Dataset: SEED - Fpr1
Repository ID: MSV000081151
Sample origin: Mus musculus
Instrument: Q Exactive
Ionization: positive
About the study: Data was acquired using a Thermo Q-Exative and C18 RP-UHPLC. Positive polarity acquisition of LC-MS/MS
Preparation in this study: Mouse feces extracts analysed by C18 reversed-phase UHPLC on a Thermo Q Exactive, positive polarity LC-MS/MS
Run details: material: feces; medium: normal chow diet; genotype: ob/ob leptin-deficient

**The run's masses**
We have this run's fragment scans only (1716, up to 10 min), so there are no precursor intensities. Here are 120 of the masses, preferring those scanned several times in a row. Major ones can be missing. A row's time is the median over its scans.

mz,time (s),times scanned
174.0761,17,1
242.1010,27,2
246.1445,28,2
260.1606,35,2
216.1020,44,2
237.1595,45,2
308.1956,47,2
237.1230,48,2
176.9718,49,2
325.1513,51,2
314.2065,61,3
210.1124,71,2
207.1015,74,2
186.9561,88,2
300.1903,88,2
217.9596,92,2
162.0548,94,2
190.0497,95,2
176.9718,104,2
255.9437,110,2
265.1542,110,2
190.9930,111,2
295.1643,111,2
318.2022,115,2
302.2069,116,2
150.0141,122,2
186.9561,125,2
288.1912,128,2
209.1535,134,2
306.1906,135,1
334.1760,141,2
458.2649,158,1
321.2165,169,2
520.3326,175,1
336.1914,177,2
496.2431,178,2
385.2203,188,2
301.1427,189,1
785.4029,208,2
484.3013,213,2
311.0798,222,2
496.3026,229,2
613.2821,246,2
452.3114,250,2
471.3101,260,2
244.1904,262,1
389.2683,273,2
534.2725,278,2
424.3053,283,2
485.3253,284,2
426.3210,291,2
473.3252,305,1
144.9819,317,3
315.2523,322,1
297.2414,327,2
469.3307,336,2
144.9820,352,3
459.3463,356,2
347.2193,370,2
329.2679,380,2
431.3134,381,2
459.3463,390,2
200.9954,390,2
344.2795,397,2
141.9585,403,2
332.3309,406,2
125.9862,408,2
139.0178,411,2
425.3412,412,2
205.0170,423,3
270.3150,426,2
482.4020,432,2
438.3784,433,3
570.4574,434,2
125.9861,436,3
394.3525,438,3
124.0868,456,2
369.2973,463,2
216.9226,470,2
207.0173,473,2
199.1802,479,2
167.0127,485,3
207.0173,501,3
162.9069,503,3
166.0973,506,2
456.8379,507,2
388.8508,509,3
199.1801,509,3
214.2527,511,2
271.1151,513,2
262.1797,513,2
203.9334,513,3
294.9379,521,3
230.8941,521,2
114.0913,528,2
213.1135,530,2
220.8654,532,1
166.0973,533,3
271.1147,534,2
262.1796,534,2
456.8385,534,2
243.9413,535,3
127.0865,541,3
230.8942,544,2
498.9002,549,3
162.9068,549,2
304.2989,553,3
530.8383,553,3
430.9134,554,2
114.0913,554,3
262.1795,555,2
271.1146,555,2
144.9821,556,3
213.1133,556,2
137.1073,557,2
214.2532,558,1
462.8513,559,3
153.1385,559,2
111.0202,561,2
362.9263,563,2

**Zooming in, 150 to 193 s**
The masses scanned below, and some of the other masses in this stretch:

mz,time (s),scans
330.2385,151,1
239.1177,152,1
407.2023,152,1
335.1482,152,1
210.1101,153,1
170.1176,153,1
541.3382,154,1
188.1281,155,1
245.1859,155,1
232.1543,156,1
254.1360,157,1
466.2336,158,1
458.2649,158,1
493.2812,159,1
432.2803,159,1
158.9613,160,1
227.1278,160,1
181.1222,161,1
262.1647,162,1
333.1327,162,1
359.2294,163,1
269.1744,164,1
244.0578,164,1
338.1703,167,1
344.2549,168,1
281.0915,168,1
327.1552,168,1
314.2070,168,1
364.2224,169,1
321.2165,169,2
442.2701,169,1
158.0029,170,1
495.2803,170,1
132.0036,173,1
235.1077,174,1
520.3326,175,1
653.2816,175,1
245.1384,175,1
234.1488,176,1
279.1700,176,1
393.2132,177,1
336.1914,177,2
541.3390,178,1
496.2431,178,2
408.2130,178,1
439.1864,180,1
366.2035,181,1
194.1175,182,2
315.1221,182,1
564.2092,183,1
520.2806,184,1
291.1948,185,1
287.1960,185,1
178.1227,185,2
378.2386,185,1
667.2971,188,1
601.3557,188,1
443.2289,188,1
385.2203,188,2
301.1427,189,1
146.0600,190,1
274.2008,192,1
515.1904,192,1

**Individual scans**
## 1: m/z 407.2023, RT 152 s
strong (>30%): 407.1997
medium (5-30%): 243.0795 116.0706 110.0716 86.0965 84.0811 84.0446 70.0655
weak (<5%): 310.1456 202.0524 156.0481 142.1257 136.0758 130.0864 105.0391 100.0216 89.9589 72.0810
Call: Small ions: 136.0758 C8H10NO+, 130.0864 C6H12NO2+, 116.0706 C5H10NO2+, 86.0965 C5H12N+, 84.0811 C5H10N+, 84.0446 C4H6NO+, 72.0810 C4H10N+, 70.0655 C4H8N+. Often a marker: 136.0758 (tyrosine immonium), 86.0965 (leucine or isoleucine immonium), 84.0811 (lysine or pipecolate immonium); isomers are possible. No formula scored well. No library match.

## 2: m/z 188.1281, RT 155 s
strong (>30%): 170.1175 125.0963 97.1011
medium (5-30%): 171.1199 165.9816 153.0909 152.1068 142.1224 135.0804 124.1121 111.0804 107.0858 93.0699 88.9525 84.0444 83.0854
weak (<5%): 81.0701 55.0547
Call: [M+H]+ of C9H17NO3; best candidate, uncertain: 9-amino-9-oxononanoic acid, NC(=O)CCCCCCCC(=O)O. Class: Fatty Acyls.
Peak formulas, by exact mass: 55.0547: C4H7+ | 81.0701: C6H9+ | 83.0854: C6H11+ | 84.0444: C4H6NO+ | 93.0699: C7H9+ | 97.1011: C7H13+ (C2H5NO3 lost) | 107.0858: C8H11+ | 111.0804: C7H11O+ (C2H7NO2 lost) | 124.1121: C8H14N+ (CH2O2 + H2O lost) | 125.0963: C8H13O+ (CH5NO2 lost) | 135.0804: C9H11O+ (2 H2O + NH3 lost) | 142.1224: C8H16NO+ (CH2O2 lost) | 152.1068: C9H14NO+ (2 H2O lost) | 153.0909: C9H13O2+ (H2O + NH3 lost) | 170.1175: C9H16NO2+ (H2O lost)
Structure candidates for C9H17NO3 [M+H]+, most likely first: 9-amino-9-oxononanoic acid, NC(=O)CCCCCCCC(=O)O: 0.51 | 8-amino-7-oxononanoic acid, CC(N)C(=O)CCCCCC(=O)O: 0.07 | 8-amino-2-methyl-8-oxooctanoic acid, CC(CCCCCC(N)=O)C(=O)O: 0.05 | none of these: 0.37

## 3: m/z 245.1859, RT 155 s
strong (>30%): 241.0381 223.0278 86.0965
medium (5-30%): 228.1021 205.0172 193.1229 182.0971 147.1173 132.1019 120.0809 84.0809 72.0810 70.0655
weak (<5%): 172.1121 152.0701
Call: Tentatively H-Leu-Ile-OH, CCC(C)C(NC(=O)C(N)CC(C)C)C(=O)O or a related isomer (C12H24N2O3, [M+H]+). Class: Carboxylic acids and derivatives.
Peak formulas, by exact mass: 70.0655: C4H8N+ | 72.0810: C4H10N+ | 84.0809: C5H10N+ | 86.0965: C5H12N+ | 120.0809: C8H10N+ | 132.1019: C6H14NO2+ | 147.1173: C11H15+

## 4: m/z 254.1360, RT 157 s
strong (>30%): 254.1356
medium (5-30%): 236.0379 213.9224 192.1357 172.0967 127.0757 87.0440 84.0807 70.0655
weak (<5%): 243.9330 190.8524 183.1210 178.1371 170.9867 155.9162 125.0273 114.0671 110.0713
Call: Tentatively 9-(2-hydroxyethylamino)-9-oxononanoic acid, O=C(O)CCCCCCCC(=O)NCCO or a related isomer (C11H21NO4, [M+Na]+). This ion alone may not settle the call.
Peak formulas, by exact mass: 70.0655: C4H8N+ | 84.0807: C5H10N+ | 87.0440: C4H7O2+ | 127.0757: C7H11O2+ | 172.0967: C8H14NO3+ (C3H7NaO lost) | 192.1357: C10H19NNaO+ (CH2O3 lost) | 254.1356: precursor

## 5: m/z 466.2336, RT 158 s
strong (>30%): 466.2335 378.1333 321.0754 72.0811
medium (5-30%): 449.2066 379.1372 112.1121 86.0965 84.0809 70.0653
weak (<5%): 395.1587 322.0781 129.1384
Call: Formula only (level 4): ion C26H32N3O5+; adduct uncertain.
Peak formulas, by exact mass: 70.0653: C4H8N+ | 72.0811: C4H10N+ | 84.0809: C5H10N+ | 86.0965: C5H12N+ | 112.1121: C7H14N+ | 129.1384: C7H17N2+ | 321.0754: C19H13O5+ | 378.1333: C22H20NO5+ (C4H12N2 lost) | 395.1587: C22H23N2O5+ (C4H9N lost) | 449.2066: C26H29N2O5+ (NH3 lost) | 466.2335: precursor

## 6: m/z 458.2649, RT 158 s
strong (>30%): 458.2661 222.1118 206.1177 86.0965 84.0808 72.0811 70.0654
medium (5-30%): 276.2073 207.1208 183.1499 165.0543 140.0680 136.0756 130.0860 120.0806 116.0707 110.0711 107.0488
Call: Ion C25H36N3O5+, likely [M+H]+ of C25H35N3O5; structure open. Class: Phenols.
Peak formulas, by exact mass: 70.0654: C4H8N+ | 72.0811: C4H10N+ | 84.0808: C5H10N+ | 86.0965: C5H12N+ | 107.0488: C7H7O+ | 110.0711: C5H8N3+ | 116.0707: C5H10NO2+ | 120.0806: C8H10N+ | 130.0860: C6H12NO2+ | 136.0756: C8H10NO+ | 165.0543: C9H9O3+ | 183.1499: C10H19N2O+ | 206.1177: C12H16NO2+ | 222.1118: C12H16NO3+ | 276.2073: C16H26N3O+ | 458.2661: precursor

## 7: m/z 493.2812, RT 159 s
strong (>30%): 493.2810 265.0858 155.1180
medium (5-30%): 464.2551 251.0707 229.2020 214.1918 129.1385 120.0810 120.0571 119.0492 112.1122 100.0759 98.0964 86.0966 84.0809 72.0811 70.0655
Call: Tentatively O=C1C2c3cc(ccc3OC2c2ccc(O)cc2)C2CC(O)=NCCCN1CCCCNCCCN2 or a related isomer (C28H36N4O4, [M+H]+). Class: 2-arylbenzofuran flavonoids.
Peak formulas, by exact mass: 70.0655: C4H8N+ | 72.0811: C4H10N+ | 84.0809: C5H10N+ | 86.0966: C5H12N+ | 98.0964: C6H12N+ | 100.0759: C5H10NO+ | 112.1122: C7H14N+ | 119.0492: C8H7O+ | 120.0571: C8H8O+• | 120.0810: C8H10N+ | 129.1385: C7H17N2+ | 155.1180: C8H15N2O+ | 214.1918: C11H24N3O+ | 229.2020: C11H25N4O+ | 251.0707: C16H11O3+ | 265.0858: C17H13O3+ | 464.2551: C27H34N3O4+ (CH3N lost) | 493.2810: precursor
Structure candidates for C28H36N4O4 [M+H]+, most likely first: O=C1C2c3cc(ccc3OC2c2ccc(O)cc2)C2CC(O)=NCCCN1CCCCNCCCN2: 0.37 | O=C1CC2NCCCCNCCCN(CCCN1)C(=O)C1c3cc2ccc3OC1c1ccc(O)cc1: 0.08 | O=C1CC2NCCCNCCCCN(CCCN1)C(=O)C=Cc1ccc(O)c(c1)Oc1ccc2cc1: 0.08 | O=C1CC2NCCCNCCCCN(CCCN1)C(=O)C1c3c(cccc32)OC1c1ccc(O)cc1: 0.06 | none of these: 0.41

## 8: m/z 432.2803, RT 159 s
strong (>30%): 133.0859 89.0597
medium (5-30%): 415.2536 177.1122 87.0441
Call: Likely Nonaethylene glycol, OCCOCCOCCOCCOCCOCCOCCOCCOCCO (C18H38O10, [M+NH4]+). Class: Organooxygen compounds.
Peak formulas, by exact mass: 87.0441: C4H7O2+ | 89.0597: C4H9O2+ | 133.0859: C6H13O3+ | 177.1122: C8H17O4+ | 415.2536: C18H39O10+ (NH3 lost)
Structure candidates for C18H38O10 [M+NH4]+, most likely first: Nonaethylene glycol, OCCOCCOCCOCCOCCOCCOCCOCCOCCO: 0.88 | none of these: 0.12

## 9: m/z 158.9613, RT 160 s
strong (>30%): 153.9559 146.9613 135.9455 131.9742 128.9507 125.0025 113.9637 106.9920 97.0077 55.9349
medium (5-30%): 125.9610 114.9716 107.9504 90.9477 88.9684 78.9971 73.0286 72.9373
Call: Likely salt cluster ion.

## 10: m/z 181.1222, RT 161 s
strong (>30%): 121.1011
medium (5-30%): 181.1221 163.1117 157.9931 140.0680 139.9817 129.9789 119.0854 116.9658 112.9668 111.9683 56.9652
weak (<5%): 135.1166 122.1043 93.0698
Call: Ion C11H17O2+, likely [M+H]+ of C11H16O2; structure open. This scan alone may not settle the call.
Peak formulas, by exact mass: 93.0698: C7H9+ (C4H8O2 lost) | 119.0854: C9H11+ (C2H6O2 lost) | 121.1011: C9H13+ (C2H4O2 lost) | 135.1166: C10H15+ (CH2O2 lost) | 163.1117: C11H15O+ (H2O lost) | 181.1221: precursor

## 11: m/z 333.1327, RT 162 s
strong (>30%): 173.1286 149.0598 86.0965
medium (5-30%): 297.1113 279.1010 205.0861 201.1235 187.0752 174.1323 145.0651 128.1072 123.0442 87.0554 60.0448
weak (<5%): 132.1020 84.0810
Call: Precursor loses 2 H2O to 297.1113, 3 H2O to 279.1010, C6H10O4 to 187.0752. Small ions: 173.1286 C8H17N2O2+, 128.1072 C7H14NO+, 123.0442 C7H7O2+, 87.0554 C3H7N2O+, 86.0965 C5H12N+, 60.0448 C2H6NO+. Often a marker: 86.0965 (leucine or isoleucine immonium); isomers are possible. No formula scored well. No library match.

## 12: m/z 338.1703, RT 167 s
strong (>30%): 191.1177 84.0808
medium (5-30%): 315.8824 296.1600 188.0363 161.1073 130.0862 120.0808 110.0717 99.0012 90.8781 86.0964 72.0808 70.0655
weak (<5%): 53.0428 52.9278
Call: Best ion formula, uncertain: C16H24N3O5+.
Peak formulas, by exact mass: 70.0655: C4H8N+ | 72.0808: C4H10N+ | 84.0808: C5H10N+ | 86.0964: C5H12N+ | 110.0717: C5H8N3+ | 120.0808: C8H10N+ | 130.0862: C6H12NO2+ | 161.1073: C10H13N2+ | 191.1177: C11H15N2O+ | 296.1600: C14H22N3O4+ (C2H2O lost)
Structure candidates for C16H23N3O5 [M+H]+, most likely first: Ala-Phe-Thr, CC(N)C(=O)NC(Cc1ccccc1)C(=O)NC(C(=O)O)C(C)O: 0.06 | Phe-Ala-Thr, CC(NC(=O)C(N)Cc1ccccc1)C(=O)NC(C(=O)O)C(C)O: 0.04 | CNCC(=O)NC(Cc1ccccc1)C(=O)NC(C(=O)O)C(C)O (in silico): 0.03 | none of these: 0.87

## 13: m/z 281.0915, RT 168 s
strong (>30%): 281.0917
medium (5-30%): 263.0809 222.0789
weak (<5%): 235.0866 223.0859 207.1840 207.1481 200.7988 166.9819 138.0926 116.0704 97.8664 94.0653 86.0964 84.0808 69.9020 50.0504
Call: Best ion formula, uncertain: C16H13N2O3+.
Peak formulas, by exact mass: 94.0653: C6H8N+ | 222.0789: C14H10N2O+• | 223.0859: C14H11N2O+ (C2H2O2 lost) | 235.0866: C15H11N2O+ (CH2O2 lost) | 263.0809: C16H11N2O2+ (H2O lost) | 281.0917: precursor

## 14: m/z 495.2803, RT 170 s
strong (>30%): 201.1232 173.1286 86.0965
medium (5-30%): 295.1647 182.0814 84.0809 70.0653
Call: Ion C24H39N4O7+, likely [M+H]+ of C24H38N4O7; structure open. Class: Polypeptides.
Peak formulas, by exact mass: 70.0653: C4H8N+ | 84.0809: C5H10N+ | 86.0965: C5H12N+ | 173.1286: C8H17N2O2+ | 182.0814: C9H12NO3+ | 201.1232: C9H17N2O3+ | 295.1647: C15H23N2O4+
Structure candidates for C24H38N4O7 [M+H]+, most likely first: CCC(C)C(NC(=O)C(N)CO)C(=O)NC(C(=O)NC(Cc1ccc(O)cc1)C(=O)O)C(C)CC (in silico): 0.06 | CCC(C)C(NC(=O)C(N)CO)C(=O)NC(CC(C)C)C(=O)NC(Cc1ccc(O)cc1)C(=O)O (in silico): 0.04 | none of these: 0.90

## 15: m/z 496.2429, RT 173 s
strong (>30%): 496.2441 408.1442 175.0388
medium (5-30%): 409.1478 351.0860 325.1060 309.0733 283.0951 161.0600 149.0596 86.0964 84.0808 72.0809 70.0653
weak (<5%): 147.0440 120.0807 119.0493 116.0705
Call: Ion C27H34N3O6+, likely [M+H]+ of C27H33N3O6; structure open.
Peak formulas, by exact mass: 70.0653: C4H8N+ | 72.0809: C4H10N+ | 84.0808: C5H10N+ | 86.0964: C5H12N+ | 116.0705: C5H10NO2+ | 119.0493: C8H7O+ | 120.0807: C8H10N+ | 147.0440: C9H7O2+ | 149.0596: C9H9O2+ | 161.0600: C10H9O2+ | 175.0388: C10H7O3+ | 283.0951: C15H13N3O3+• | 309.0733: C16H11N3O4+• | 325.1060: C19H17O5+ | 351.0860: C20H15O6+ | 408.1442: C23H22NO6+ (C4H12N2 lost) | 496.2441: precursor
Structure candidates for C27H33N3O6 [M+H]+, most likely first: COc1ccc2cc1Oc1cc(cc(OC)c1O)C=CC(=O)NCCCCNCCCNC(=O)C=C2: 0.07 | COc1cc2ccc1Oc1cc(cc(OC)c1O)C=CC(=O)NCCCCNCCCNC(=O)C=C2 (in silico): 0.05 | COc1c2ccc(c1OC)Oc1cc(ccc1O)C=CC(=O)NCCCNCCCCNC(=O)C=C2: 0.04 | none of these: 0.84

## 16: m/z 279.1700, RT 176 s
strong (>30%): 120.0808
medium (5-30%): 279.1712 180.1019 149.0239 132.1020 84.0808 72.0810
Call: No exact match. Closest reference: Phenylalanylvaline, CC(C)C(NC(=O)C(N)Cc1ccccc1)C(=O)O ([M+H]+ 265.1547), shifted by +14.0157 (+CH2). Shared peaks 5, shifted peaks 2. That gives C15H22N2O3 ([M+H]+). Most simply one more CH2 (methylated form or homolog), position undetermined. Treat the relationship as a lead only.
Peak formulas, by exact mass: 72.0810: C4H10N+ | 84.0808: C5H10N+ | 120.0808: C8H10N+ | 132.1020: C6H14NO2+ | 180.1019: C10H14NO2+ (C5H9NO lost) | 279.1712: precursor

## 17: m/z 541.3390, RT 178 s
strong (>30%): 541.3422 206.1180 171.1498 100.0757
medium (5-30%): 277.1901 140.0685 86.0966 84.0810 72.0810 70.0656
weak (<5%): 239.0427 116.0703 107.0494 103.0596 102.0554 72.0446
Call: Small ions: 171.1498 C9H19N2O+, 100.0757 C5H10NO+, 86.0966 C5H12N+, 84.0810 C5H10N+, 72.0810 C4H10N+, 70.0656 C4H8N+. Often a marker: 86.0966 (leucine or isoleucine immonium), 70.0656 (proline immonium); isomers are possible. No formula scored well. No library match.

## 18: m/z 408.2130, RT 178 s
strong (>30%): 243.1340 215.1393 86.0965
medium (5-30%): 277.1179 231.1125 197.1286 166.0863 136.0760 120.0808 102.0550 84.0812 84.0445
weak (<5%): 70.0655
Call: Tentatively Ile-Glu-Phe, CCC(C)C(N)C(=O)NC(CCC(=O)O)C(=O)NC(Cc1ccccc1)C(=O)O or a related isomer (C20H29N3O6, [M+H]+).
Peak formulas, by exact mass: 70.0655: C4H8N+ | 84.0445: C4H6NO+ | 84.0812: C5H10N+ | 86.0965: C5H12N+ | 102.0550: C4H8NO2+ | 120.0808: C8H10N+ | 136.0760: C8H10NO+ | 166.0863: C9H12NO2+ | 197.1286: C10H17N2O2+ | 215.1393: C10H19N2O3+ | 231.1125: C13H15N2O2+ | 243.1340: C11H19N2O4+ | 277.1179: C14H17N2O4+
Structure candidates for C20H29N3O6 [M+H]+, most likely first: Ile-Glu-Phe, CCC(C)C(N)C(=O)NC(CCC(=O)O)C(=O)NC(Cc1ccccc1)C(=O)O: 0.34 | Leu-Glu-Phe, CC(C)CC(N)C(=O)NC(CCC(=O)O)C(=O)NC(Cc1ccccc1)C(=O)O: 0.09 | Glu-Ile-Phe, CCC(C)C(NC(=O)C(N)CCC(=O)O)C(=O)NC(Cc1ccccc1)C(=O)O: 0.04 | none of these: 0.53

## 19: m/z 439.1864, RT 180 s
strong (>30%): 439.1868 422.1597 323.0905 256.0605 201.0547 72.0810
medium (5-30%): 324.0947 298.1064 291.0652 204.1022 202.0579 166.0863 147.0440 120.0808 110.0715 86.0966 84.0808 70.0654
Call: Ion C24H27N2O6+, likely [M+H]+ of C24H26N2O6; structure open.
Peak formulas, by exact mass: 70.0654: C4H8N+ | 72.0810: C4H10N+ | 84.0808: C5H10N+ | 86.0966: C5H12N+ | 120.0808: C8H10N+ | 147.0440: C9H7O2+ | 166.0863: C9H12NO2+ | 201.0547: C12H9O3+ | 204.1022: C12H14NO2+ | 256.0605: C14H10NO4+ | 291.0652: C18H11O4+ | 298.1064: C17H16NO4+ | 323.0905: C19H15O5+ | 422.1597: C24H24NO6+ (NH3 lost) | 439.1868: precursor

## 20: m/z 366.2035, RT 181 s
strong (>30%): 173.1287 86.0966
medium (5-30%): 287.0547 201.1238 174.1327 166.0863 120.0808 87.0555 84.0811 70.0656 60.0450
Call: Tentatively Ser-Leu-Phe, CC(C)CC(NC(=O)C(N)CO)C(=O)NC(Cc1ccccc1)C(=O)O or a related isomer (C18H27N3O5, [M+H]+). Class: Polypeptides.
Peak formulas, by exact mass: 60.0450: C2H6NO+ | 70.0656: C4H8N+ | 84.0811: C5H10N+ | 86.0966: C5H12N+ | 87.0555: C3H7N2O+ | 120.0808: C8H10N+ | 166.0863: C9H12NO2+ | 173.1287: C8H17N2O2+ | 201.1238: C9H17N2O3+
Structure candidates for C18H27N3O5 [M+H]+, most likely first: Ser-Leu-Phe, CC(C)CC(NC(=O)C(N)CO)C(=O)NC(Cc1ccccc1)C(=O)O: 0.26 | Ser-Ile-Phe, CCC(C)C(NC(=O)C(N)CO)C(=O)NC(Cc1ccccc1)C(=O)O: 0.07 | none of these: 0.67

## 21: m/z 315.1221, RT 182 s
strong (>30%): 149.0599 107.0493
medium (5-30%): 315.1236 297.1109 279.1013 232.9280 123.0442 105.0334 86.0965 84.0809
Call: Ion C18H19O5+, likely [M+H]+ of C18H18O5; structure open. Class: Furanoid lignans.
Peak formulas, by exact mass: 105.0334: C7H5O+ | 107.0493: C7H7O+ | 123.0442: C7H7O2+ | 149.0599: C9H9O2+ | 279.1013: C18H15O3+ (2 H2O lost) | 297.1109: C18H17O4+ (H2O lost) | 315.1236: precursor
Structure candidates for C18H18O5 [M+H]+, most likely first: 4-Hydroxyenterolactone, O=C1OCC(Cc2cccc(O)c2)C1Cc1ccc(O)c(O)c1: 0.23 | 4'-Hydroxyenterolactone, O=C1OCC(Cc2ccc(O)c(O)c2)C1Cc1cccc(O)c1: 0.20 | 5-Hydroxyenterolactone, O=C1OCC(Cc2cccc(O)c2)C1Cc1cc(O)cc(O)c1: 0.06 | 2'-Hydroxyenterolactone, O=C1OCC(Cc2cccc(O)c2O)C1Cc1cccc(O)c1: 0.05 | none of these: 0.46

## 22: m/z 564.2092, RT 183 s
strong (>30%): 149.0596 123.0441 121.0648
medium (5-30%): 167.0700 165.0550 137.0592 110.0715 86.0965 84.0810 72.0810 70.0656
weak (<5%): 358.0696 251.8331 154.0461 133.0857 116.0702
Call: Small ions: 123.0441 C7H7O2+, 121.0648 C8H9O+, 110.0715 C5H8N3+, 86.0965 C5H12N+, 84.0810 C5H10N+, 72.0810 C4H10N+, 70.0656 C4H8N+. Often a marker: 86.0965 (leucine or isoleucine immonium), 70.0656 (proline immonium); isomers are possible. No formula scored well. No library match.

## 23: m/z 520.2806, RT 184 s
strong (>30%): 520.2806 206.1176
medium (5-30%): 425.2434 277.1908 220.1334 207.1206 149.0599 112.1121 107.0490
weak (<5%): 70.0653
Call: Small ions: 112.1121 C7H14N+, 107.0490 C7H7O+. Ranked ion formulas (unconfirmed): C30H38N3O5+ 0.25. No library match.

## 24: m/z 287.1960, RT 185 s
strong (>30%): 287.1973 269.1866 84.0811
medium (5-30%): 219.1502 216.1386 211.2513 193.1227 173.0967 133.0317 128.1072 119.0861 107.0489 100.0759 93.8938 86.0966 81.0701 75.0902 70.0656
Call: Best ion formula, uncertain: C14H27N2O4+.
Peak formulas, by exact mass: 70.0656: C4H8N+ | 81.0701: C6H9+ | 84.0811: C5H10N+ | 86.0966: C5H12N+ | 100.0759: C5H10NO+ | 107.0489: C7H7O+ | 119.0861: C9H11+ | 128.1072: C7H14NO+ | 173.0967: C12H13O+ | 193.1227: C12H17O2+ | 216.1386: C14H18NO+ | 219.1502: C13H19N2O+ | 269.1866: C14H25N2O3+ (H2O lost) | 287.1973: precursor

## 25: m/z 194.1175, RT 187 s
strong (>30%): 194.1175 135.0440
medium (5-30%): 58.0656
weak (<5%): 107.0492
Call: [M]+ of C11H16NO2; best candidate, uncertain: (4-carboxyphenyl)methyl-trimethylazanium, C[N+](C)(C)Cc1ccc(C(=O)O)cc1.
Peak formulas, by exact mass: 58.0656: C3H8N+ | 107.0492: C7H7O+ (C4H9NO lost) | 135.0440: C8H7O2+ (C3H9N lost) | 194.1175: precursor
Structure candidates for C11H16NO2 [M]+, most likely first: (4-carboxyphenyl)methyl-trimethylazanium, C[N+](C)(C)Cc1ccc(C(=O)O)cc1: 0.58 | (3-carboxyphenyl)methyl-trimethylazanium, C[N+](C)(C)Cc1cccc(C(=O)O)c1: 0.06 | none of these: 0.36

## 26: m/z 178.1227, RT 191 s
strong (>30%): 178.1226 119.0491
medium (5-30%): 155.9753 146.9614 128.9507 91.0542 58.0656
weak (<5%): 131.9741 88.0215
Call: Ion C11H16NO+, likely [M]+ of C11H16NO; structure open. This scan alone may not settle the call.
Peak formulas, by exact mass: 58.0656: C3H8N+ | 91.0542: C7H7+ (C4H9NO lost) | 119.0491: C8H7O+ (C3H9N lost) | 178.1226: precursor
Structure candidates for C11H16NO [M]+, most likely first: (2-formylphenyl)methyl-trimethylazanium, C[N+](C)(C)Cc1ccccc1C=O: 0.31 | trimethyl(phenacyl)azanium, C[N+](C)(C)CC(=O)c1ccccc1: 0.12 | (3-formylphenyl)methyl-trimethylazanium, C[N+](C)(C)Cc1cccc(C=O)c1: 0.11 | (4-formylphenyl)methyl-trimethylazanium, C[N+](C)(C)Cc1ccc(C=O)cc1: 0.09 | none of these: 0.37

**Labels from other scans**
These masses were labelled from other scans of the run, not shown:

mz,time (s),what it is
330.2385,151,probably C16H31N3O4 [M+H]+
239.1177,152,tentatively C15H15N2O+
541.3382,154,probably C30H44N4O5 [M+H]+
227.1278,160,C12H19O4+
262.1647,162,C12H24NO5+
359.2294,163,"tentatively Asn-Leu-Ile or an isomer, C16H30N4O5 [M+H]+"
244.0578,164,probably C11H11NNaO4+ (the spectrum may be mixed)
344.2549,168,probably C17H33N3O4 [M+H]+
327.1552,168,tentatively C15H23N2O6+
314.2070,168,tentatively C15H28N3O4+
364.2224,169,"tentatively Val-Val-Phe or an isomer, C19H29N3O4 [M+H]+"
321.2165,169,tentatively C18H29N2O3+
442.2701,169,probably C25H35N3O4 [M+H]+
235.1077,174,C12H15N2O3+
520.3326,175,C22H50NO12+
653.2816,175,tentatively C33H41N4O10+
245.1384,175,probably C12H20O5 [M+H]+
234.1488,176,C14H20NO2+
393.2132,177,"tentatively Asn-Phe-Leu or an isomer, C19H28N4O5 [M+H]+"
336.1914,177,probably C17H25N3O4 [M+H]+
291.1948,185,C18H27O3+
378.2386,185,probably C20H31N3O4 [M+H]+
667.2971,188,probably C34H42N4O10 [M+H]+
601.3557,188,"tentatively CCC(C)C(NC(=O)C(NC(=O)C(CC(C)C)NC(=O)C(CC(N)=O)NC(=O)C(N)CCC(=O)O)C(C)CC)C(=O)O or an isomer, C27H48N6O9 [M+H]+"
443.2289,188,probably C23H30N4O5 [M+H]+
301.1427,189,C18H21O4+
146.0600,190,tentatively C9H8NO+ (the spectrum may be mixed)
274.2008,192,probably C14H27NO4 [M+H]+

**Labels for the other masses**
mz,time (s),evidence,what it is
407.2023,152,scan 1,unassigned
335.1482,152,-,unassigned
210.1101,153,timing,probably [M+Na]+ of the molecule that gives 188.1281 (tentatively 9-amino-9-oxononanoic acid)
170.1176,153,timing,probably [M+H-H2O]+ of the molecule that gives 188.1281 (tentatively 9-amino-9-oxononanoic acid)
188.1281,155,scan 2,"tentatively 9-amino-9-oxononanoic acid, C9H17NO3 [M+H]+"
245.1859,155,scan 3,"tentatively H-Leu-Ile-OH or an isomer, C12H24N2O3 [M+H]+"
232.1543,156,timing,probably [M+H]+ of the molecule that gives 254.1360 (tentatively 9-(2-hydroxyethylamino)-9-oxononanoic acid or an isomer)
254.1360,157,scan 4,"tentatively 9-(2-hydroxyethylamino)-9-oxononanoic acid or an isomer, C11H21NO4 [M+Na]+"
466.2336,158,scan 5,C26H32N3O5+
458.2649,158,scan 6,probably C25H35N3O5 [M+H]+
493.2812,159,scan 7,"tentatively O=C1C2c3cc(ccc3OC2c2ccc(O)cc2)C2CC(O)=NCCCN1CCCCNCCCN2 or an isomer, C28H36N4O4 [M+H]+"
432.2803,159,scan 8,"likely Nonaethylene glycol, C18H38O10 [M+NH4]+, usually a lab contaminant"
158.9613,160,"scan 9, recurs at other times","probably a salt cluster ion (perhaps background, or a peak's tail)"
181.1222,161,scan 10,probably C11H16O2 [M+H]+
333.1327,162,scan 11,unassigned
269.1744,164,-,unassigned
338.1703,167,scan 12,tentatively C16H24N3O5+
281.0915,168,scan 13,tentatively C16H13N2O3+
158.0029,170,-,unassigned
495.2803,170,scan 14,probably C24H38N4O7 [M+H]+
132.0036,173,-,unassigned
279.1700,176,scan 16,probably C15H22N2O3 [M+H]+
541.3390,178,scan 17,unassigned
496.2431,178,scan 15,probably C27H33N3O6 [M+H]+
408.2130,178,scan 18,"tentatively Ile-Glu-Phe or an isomer, C20H29N3O6 [M+H]+"
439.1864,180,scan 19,probably C24H26N2O6 [M+H]+
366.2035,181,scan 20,"tentatively Ser-Leu-Phe or an isomer, C18H27N3O5 [M+H]+"
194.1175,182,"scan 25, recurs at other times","tentatively (4-carboxyphenyl)methyl-trimethylazanium, C11H16NO2 [M]+, usually a lab contaminant (perhaps background, or a peak's tail)"
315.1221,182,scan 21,probably C18H18O5 [M+H]+
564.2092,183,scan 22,unassigned
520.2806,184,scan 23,unassigned
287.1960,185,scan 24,tentatively C14H27N2O4+
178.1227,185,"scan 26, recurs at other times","probably C11H16NO [M]+ (perhaps background, or a peak's tail)"
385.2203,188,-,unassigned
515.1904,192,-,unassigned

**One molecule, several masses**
- At 155 s, 3 masses probably come from one molecule, tentatively 9-amino-9-oxononanoic acid (C9H17NO3): 188.1281 [M+H]+, 210.1101 [M+Na]+ and 170.1176 [M+H-H2O]+.
- At 157 s, 2 masses probably come from one molecule, tentatively 9-(2-hydroxyethylamino)-9-oxononanoic acid or an isomer (C11H21NO4): 254.1360 [M+Na]+ and 232.1543 [M+H]+.